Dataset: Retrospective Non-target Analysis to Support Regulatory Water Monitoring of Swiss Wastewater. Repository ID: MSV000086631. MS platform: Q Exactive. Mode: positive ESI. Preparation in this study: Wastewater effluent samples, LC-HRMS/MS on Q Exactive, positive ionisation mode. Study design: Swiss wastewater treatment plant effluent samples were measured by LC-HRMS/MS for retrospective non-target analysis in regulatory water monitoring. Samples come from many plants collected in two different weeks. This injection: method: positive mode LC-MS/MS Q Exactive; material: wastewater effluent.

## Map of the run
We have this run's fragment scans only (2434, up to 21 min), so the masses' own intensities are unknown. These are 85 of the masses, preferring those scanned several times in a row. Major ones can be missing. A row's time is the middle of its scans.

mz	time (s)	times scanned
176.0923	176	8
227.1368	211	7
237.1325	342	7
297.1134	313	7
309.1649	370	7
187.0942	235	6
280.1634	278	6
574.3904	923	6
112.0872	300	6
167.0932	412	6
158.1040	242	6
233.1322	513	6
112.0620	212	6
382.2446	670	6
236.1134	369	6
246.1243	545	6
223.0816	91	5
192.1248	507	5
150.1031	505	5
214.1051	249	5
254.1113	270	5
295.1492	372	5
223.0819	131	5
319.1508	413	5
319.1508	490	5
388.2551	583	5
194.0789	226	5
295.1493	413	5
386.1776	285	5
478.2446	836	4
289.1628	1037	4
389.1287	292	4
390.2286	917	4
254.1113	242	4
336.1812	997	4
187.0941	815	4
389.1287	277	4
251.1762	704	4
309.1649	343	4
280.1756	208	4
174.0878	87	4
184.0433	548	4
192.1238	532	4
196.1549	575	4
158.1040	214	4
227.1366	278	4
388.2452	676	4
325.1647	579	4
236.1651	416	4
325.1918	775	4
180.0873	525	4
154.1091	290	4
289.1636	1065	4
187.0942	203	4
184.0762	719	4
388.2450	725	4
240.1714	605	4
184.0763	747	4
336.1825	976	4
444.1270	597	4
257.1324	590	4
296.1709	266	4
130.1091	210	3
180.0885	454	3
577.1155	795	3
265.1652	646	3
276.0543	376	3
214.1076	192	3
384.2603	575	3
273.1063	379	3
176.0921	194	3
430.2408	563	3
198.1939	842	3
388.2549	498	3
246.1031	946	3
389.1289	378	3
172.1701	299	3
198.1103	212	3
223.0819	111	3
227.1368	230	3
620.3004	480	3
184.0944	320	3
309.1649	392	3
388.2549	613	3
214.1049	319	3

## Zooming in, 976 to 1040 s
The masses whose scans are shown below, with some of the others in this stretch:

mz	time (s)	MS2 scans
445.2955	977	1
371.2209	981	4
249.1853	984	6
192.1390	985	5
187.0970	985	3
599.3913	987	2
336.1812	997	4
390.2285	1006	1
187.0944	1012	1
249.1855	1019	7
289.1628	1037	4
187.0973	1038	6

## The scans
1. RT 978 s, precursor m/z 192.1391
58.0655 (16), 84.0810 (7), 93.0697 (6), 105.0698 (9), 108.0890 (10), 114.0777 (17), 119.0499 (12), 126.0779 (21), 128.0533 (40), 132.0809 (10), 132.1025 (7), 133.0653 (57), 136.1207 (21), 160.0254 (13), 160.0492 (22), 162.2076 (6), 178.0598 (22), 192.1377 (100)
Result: Composition C12H18NO+; not identified further.

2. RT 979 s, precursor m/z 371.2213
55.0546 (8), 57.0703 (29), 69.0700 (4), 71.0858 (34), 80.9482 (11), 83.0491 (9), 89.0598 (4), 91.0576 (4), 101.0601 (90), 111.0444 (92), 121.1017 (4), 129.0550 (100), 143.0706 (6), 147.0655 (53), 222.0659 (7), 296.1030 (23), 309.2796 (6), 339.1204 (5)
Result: Fragments with one fitting formula: 147.0655 C6H11O4+, 143.0706 C7H11O3+, 129.0550 C6H9O3+, 111.0444 C6H7O2+, 101.0601 C5H9O2+, 83.0491 C5H7O+, 71.0858 C5H11+, 57.0703 C4H9+, 55.0546 C4H7+. Tentative formulas, best first: C16H36O7P+, score 0.08. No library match.

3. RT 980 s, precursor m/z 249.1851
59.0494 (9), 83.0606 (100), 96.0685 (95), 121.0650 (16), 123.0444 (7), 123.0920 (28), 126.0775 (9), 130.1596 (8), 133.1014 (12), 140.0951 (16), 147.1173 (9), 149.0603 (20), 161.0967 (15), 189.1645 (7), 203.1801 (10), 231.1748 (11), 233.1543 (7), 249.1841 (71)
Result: Mass differences fit H2O to 231.1748, CH2O2 to 203.1801. Fragments with one fitting formula: 147.1173 C11H15+, 133.1014 C10H13+, 130.1596 C8H20N+, 123.0444 C7H7O2+, 121.0650 C8H9O+, 59.0494 C3H7O+. Formula: undetermined. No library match.

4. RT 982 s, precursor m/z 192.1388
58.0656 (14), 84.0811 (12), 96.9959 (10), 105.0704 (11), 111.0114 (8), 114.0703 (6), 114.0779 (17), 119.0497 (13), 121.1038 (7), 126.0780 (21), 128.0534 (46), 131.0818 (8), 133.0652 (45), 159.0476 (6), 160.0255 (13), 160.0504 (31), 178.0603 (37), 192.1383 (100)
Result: Composition C12H18NO+; not identified further.

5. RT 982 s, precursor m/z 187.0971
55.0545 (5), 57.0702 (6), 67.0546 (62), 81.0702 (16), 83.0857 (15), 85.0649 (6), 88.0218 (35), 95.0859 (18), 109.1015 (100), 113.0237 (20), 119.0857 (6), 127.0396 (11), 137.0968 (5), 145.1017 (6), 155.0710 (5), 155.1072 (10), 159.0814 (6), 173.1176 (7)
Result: Likely formula C9H14O4 ([M+H]+, ion C9H15O4+). Confidence 0.88.
Assigned peaks:
- 55.0545 C4H7+
- 57.0702 C4H9+
- 67.0546 C5H7+
- 81.0702 C6H9+
- 83.0857 C6H11+
- 85.0649 C5H9O+
- 95.0859 C7H11+ loss of C2H4O4
- 109.1015 C8H13+ loss of CH2O4
- 113.0237 C5H5O3+ loss of C4H10O
- 127.0396 C6H7O3+ loss of C3H8O
- 155.0710 C8H11O3+ loss of CH4O

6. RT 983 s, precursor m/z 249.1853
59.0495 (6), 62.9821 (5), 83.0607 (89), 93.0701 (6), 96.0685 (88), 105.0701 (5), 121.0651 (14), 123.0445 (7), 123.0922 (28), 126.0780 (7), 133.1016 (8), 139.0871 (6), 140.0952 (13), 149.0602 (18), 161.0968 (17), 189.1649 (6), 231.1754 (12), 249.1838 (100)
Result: Mass differences fit H2O to 231.1754. Fragments with one fitting formula: 133.1016 C10H13+, 123.0445 C7H7O2+, 121.0651 C8H9O+, 105.0701 C8H9+, 93.0701 C7H9+, 59.0495 C3H7O+. Formula: undetermined. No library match.

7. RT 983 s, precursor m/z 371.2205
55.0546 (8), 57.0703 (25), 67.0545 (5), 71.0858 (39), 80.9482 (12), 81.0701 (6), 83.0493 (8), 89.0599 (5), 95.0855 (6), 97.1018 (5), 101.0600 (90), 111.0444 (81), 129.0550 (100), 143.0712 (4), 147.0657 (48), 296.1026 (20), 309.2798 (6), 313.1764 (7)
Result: Fragments with one fitting formula: 147.0657 C6H11O4+, 129.0550 C6H9O3+, 111.0444 C6H7O2+, 101.0600 C5H9O2+, 95.0855 C7H11+, 89.0599 C4H9O2+, 83.0493 C5H7O+, 81.0701 C6H9+, 71.0858 C5H11+, 57.0703 C4H9+, 55.0546 C4H7+. Tentative formulas, best first: C16H36O7P+, score 0.28. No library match.

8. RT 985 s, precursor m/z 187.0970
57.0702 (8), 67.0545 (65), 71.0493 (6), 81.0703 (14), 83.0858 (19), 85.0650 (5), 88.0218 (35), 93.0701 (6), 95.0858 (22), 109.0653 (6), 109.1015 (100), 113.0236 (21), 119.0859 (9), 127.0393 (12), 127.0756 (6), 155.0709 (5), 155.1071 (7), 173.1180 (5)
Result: Likely formula C9H14O4 ([M+H]+, ion C9H15O4+). Confidence 0.88.
Assigned peaks:
- 57.0702 C4H9+
- 67.0545 C5H7+
- 71.0493 C4H7O+
- 81.0703 C6H9+
- 83.0858 C6H11+
- 85.0650 C5H9O+
- 93.0701 C7H9+ loss of C2H6O4
- 95.0858 C7H11+ loss of C2H4O4
- 109.0653 C7H9O+ loss of C2H6O3
- 109.1015 C8H13+ loss of CH2O4
- 113.0236 C5H5O3+ loss of C4H10O
- 127.0393 C6H7O3+ loss of C3H8O
- 127.0756 C7H11O2+ loss of C2H4O2
- 155.0709 C8H11O3+ loss of CH4O

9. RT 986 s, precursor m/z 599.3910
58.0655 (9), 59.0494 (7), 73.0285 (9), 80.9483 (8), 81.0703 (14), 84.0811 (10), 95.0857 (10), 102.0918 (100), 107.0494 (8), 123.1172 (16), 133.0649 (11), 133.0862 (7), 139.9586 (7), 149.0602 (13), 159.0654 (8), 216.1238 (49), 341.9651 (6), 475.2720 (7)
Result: Fragments with one fitting formula: 159.0654 C7H11O4+, 133.0862 C6H13O3+, 133.0649 C9H9O+, 123.1172 C9H15+, 107.0494 C7H7O+, 102.0918 C5H12NO+, 95.0857 C7H11+, 84.0811 C5H10N+, 81.0703 C6H9+, 73.0285 C3H5O2+, 59.0494 C3H7O+, 58.0655 C3H8N+. Tentative formulas, best first: C31H55N2O9+, score 0.26. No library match.

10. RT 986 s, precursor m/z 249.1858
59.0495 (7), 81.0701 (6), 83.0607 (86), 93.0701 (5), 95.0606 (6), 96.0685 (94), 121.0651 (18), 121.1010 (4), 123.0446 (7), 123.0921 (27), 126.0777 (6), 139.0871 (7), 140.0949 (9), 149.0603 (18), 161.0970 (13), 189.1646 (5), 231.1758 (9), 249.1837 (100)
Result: Fragments with one fitting formula: 123.0446 C7H7O2+, 121.0651 C8H9O+, 81.0701 C6H9+, 59.0495 C3H7O+. Formula: undetermined. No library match.

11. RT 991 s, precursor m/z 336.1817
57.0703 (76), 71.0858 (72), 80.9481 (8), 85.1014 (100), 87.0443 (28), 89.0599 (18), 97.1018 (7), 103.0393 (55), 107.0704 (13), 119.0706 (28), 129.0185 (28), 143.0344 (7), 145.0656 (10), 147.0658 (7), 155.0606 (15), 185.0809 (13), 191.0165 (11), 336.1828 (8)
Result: Tentative composition C18H26NO5+. Confidence 0.72.
Assigned peaks:
- 57.0703 C4H9+
- 71.0858 C5H11+
- 85.1014 C6H13+
- 87.0443 C4H7O2+
- 97.1018 C7H13+
- 103.0393 C4H7O3+
- 107.0704 C4H11O3+
- 119.0706 C5H11O3+
- 129.0185 C5H5O4+
- 143.0344 C6H7O4+
- 145.0656 C10H9O+
- 147.0658 C6H11O4+
- 185.0809 C9H13O4+
- 336.1828 precursor

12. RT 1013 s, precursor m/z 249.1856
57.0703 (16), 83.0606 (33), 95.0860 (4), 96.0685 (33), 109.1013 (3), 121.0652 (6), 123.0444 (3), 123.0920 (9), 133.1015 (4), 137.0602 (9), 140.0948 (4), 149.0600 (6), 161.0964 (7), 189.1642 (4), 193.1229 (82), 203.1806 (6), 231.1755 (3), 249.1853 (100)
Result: Likely formula C16H24O2 ([M+H]+, ion C16H25O2+). Confidence 0.96.
Assigned peaks:
- 57.0703 C4H9+
- 95.0860 C7H11+
- 121.0652 C8H9O+
- 133.1015 C10H13+
- 137.0602 C8H9O2+
- 149.0600 C9H9O2+
- 161.0964 C11H13O+ loss of C5H12O
- 189.1642 C14H21+ loss of C2H4O2
- 193.1229 C12H17O2+ loss of C4H8
- 203.1806 C15H23+ loss of CH2O2
- 231.1755 C16H23O+ loss of H2O
- 249.1853 precursor

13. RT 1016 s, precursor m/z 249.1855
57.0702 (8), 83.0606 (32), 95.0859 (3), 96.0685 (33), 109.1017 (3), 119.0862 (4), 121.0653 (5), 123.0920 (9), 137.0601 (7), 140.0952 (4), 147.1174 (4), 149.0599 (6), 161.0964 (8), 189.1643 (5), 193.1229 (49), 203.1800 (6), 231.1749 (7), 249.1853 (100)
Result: Likely formula C16H24O2 ([M+H]+, ion C16H25O2+). Confidence 0.96.
Assigned peaks:
- 57.0702 C4H9+
- 95.0859 C7H11+
- 109.1017 C8H13+
- 119.0862 C9H11+
- 121.0653 C8H9O+
- 137.0601 C8H9O2+
- 147.1174 C11H15+
- 149.0599 C9H9O2+
- 161.0964 C11H13O+ loss of C5H12O
- 189.1643 C14H21+ loss of C2H4O2
- 193.1229 C12H17O2+ loss of C4H8
- 203.1800 C15H23+ loss of CH2O2
- 231.1749 C16H23O+ loss of H2O
- 249.1853 precursor

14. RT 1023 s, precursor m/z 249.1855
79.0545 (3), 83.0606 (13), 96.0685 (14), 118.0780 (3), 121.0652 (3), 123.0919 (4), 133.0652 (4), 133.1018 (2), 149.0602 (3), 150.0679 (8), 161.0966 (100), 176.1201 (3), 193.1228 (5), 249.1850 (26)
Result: Likely formula C16H24O2 ([M+H]+, ion C16H25O2+). Confidence 0.96.
Assigned peaks:
- 133.0652 C9H9O+
- 161.0966 C11H13O+ loss of C5H12O
- 193.1228 C12H17O2+ loss of C4H8
- 249.1850 precursor

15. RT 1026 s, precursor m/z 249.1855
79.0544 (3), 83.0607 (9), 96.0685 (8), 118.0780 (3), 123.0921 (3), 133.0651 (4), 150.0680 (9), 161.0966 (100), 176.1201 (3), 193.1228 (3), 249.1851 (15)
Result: Likely formula C16H24O2 ([M+H]+, ion C16H25O2+). Confidence 0.94.
Assigned peaks:
- 133.0651 C9H9O+
- 161.0966 C11H13O+ loss of C5H12O
- 249.1851 precursor

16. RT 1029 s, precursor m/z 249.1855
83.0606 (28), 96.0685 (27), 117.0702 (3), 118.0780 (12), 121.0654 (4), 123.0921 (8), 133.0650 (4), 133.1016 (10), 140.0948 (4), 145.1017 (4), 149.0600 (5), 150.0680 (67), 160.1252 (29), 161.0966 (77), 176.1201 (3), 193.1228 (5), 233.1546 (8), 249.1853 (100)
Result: Composition C16H25O2+; not identified further. Confidence 1.00.
Assigned peaks:
- 117.0702 C9H9+
- 118.0780 C9H10+•
- 121.0654 C8H9O+
- 133.0650 C9H9O+
- 133.1016 C10H13+
- 145.1017 C11H13+
- 149.0600 C9H9O2+
- 150.0680 C9H10O2+•
- 160.1252 C12H16+•
- 161.0966 C11H13O+ loss of C5H12O
- 193.1228 C12H17O2+ loss of C4H8
- 233.1546 C15H21O2+ loss of CH4
- 249.1853 precursor

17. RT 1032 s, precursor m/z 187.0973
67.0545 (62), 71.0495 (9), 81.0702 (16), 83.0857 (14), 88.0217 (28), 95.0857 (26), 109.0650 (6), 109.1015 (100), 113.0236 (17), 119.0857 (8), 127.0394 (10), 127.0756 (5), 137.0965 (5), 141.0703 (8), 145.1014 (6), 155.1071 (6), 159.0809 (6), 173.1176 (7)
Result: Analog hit: FA 9:2 | [M+H]+ | delta +31.9898 | +O2. So [M+H]+ of C9H14O4. The formula is firmer than the structure.
Assigned peaks:
- 67.0545 C5H7+
- 71.0495 C4H7O+
- 81.0702 C6H9+
- 83.0857 C6H11+
- 95.0857 C7H11+ loss of C2H4O4
- 109.0650 C7H9O+ loss of C2H6O3
- 109.1015 C8H13+ loss of CH2O4
- 127.0394 C6H7O3+ loss of C3H8O
- 127.0756 C7H11O2+ loss of C2H4O2

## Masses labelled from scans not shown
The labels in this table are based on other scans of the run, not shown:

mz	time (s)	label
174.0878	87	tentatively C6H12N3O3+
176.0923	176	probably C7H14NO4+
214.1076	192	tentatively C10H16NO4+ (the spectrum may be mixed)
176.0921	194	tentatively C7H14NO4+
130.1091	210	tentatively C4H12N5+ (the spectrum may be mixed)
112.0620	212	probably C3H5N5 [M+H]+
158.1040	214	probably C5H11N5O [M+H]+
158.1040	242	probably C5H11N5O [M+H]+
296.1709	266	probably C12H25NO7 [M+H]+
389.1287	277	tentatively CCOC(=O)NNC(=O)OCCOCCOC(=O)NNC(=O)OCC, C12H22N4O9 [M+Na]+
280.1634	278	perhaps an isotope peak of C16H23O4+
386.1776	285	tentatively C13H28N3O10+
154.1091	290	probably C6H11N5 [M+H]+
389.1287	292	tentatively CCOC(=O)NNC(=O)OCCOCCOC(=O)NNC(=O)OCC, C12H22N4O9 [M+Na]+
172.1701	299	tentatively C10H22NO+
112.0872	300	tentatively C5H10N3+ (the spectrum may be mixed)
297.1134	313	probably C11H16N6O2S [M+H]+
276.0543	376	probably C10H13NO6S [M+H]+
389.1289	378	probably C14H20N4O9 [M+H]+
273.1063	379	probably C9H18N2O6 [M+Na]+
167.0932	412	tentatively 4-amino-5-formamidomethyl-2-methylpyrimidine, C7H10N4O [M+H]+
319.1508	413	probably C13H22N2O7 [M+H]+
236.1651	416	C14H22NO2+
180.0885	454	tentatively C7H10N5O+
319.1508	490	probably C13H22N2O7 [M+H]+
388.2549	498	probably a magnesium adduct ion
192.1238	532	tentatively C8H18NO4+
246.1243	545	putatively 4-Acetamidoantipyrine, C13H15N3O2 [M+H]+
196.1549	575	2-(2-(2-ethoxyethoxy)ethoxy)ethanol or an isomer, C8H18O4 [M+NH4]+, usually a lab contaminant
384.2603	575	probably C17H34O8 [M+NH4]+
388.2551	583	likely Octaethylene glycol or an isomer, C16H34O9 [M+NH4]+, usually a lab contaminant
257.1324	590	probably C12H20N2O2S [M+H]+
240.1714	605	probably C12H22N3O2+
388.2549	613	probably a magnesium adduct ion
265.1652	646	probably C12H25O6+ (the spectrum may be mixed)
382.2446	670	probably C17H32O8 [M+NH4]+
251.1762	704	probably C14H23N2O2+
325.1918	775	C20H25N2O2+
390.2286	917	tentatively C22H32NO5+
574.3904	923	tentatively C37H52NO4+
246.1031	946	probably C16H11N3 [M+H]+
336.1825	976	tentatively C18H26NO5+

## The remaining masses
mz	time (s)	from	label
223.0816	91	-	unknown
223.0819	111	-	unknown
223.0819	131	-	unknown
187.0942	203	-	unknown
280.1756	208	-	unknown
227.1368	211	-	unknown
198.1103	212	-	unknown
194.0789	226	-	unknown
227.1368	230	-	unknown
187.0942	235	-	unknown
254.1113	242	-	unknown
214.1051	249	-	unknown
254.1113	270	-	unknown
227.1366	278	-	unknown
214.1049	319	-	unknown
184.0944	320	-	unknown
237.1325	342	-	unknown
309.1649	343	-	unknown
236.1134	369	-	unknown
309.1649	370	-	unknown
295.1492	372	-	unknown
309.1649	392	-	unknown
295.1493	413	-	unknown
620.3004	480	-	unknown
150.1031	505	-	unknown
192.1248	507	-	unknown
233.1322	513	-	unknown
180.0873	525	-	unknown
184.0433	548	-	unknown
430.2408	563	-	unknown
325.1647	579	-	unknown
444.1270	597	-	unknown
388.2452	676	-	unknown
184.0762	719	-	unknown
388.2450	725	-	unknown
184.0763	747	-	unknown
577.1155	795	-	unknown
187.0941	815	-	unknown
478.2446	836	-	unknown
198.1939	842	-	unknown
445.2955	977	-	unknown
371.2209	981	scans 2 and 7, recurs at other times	unknown (perhaps background, or a peak's tail)
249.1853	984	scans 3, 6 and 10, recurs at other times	unknown (perhaps background, or a peak's tail)
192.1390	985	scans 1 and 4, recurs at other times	probably C12H18NO+ (perhaps background, or a peak's tail)
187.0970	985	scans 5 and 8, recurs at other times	probably C9H14O4 [M+H]+ (perhaps background, or a peak's tail)
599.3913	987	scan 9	unknown
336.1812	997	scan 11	tentatively C18H26NO5+
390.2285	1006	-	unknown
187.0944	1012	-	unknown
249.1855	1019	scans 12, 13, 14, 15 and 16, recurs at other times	probably C16H24O2 [M+H]+ (perhaps background, or a peak's tail)
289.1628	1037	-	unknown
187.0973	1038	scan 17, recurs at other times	probably C9H14O4 [M+H]+ (perhaps background, or a peak's tail)
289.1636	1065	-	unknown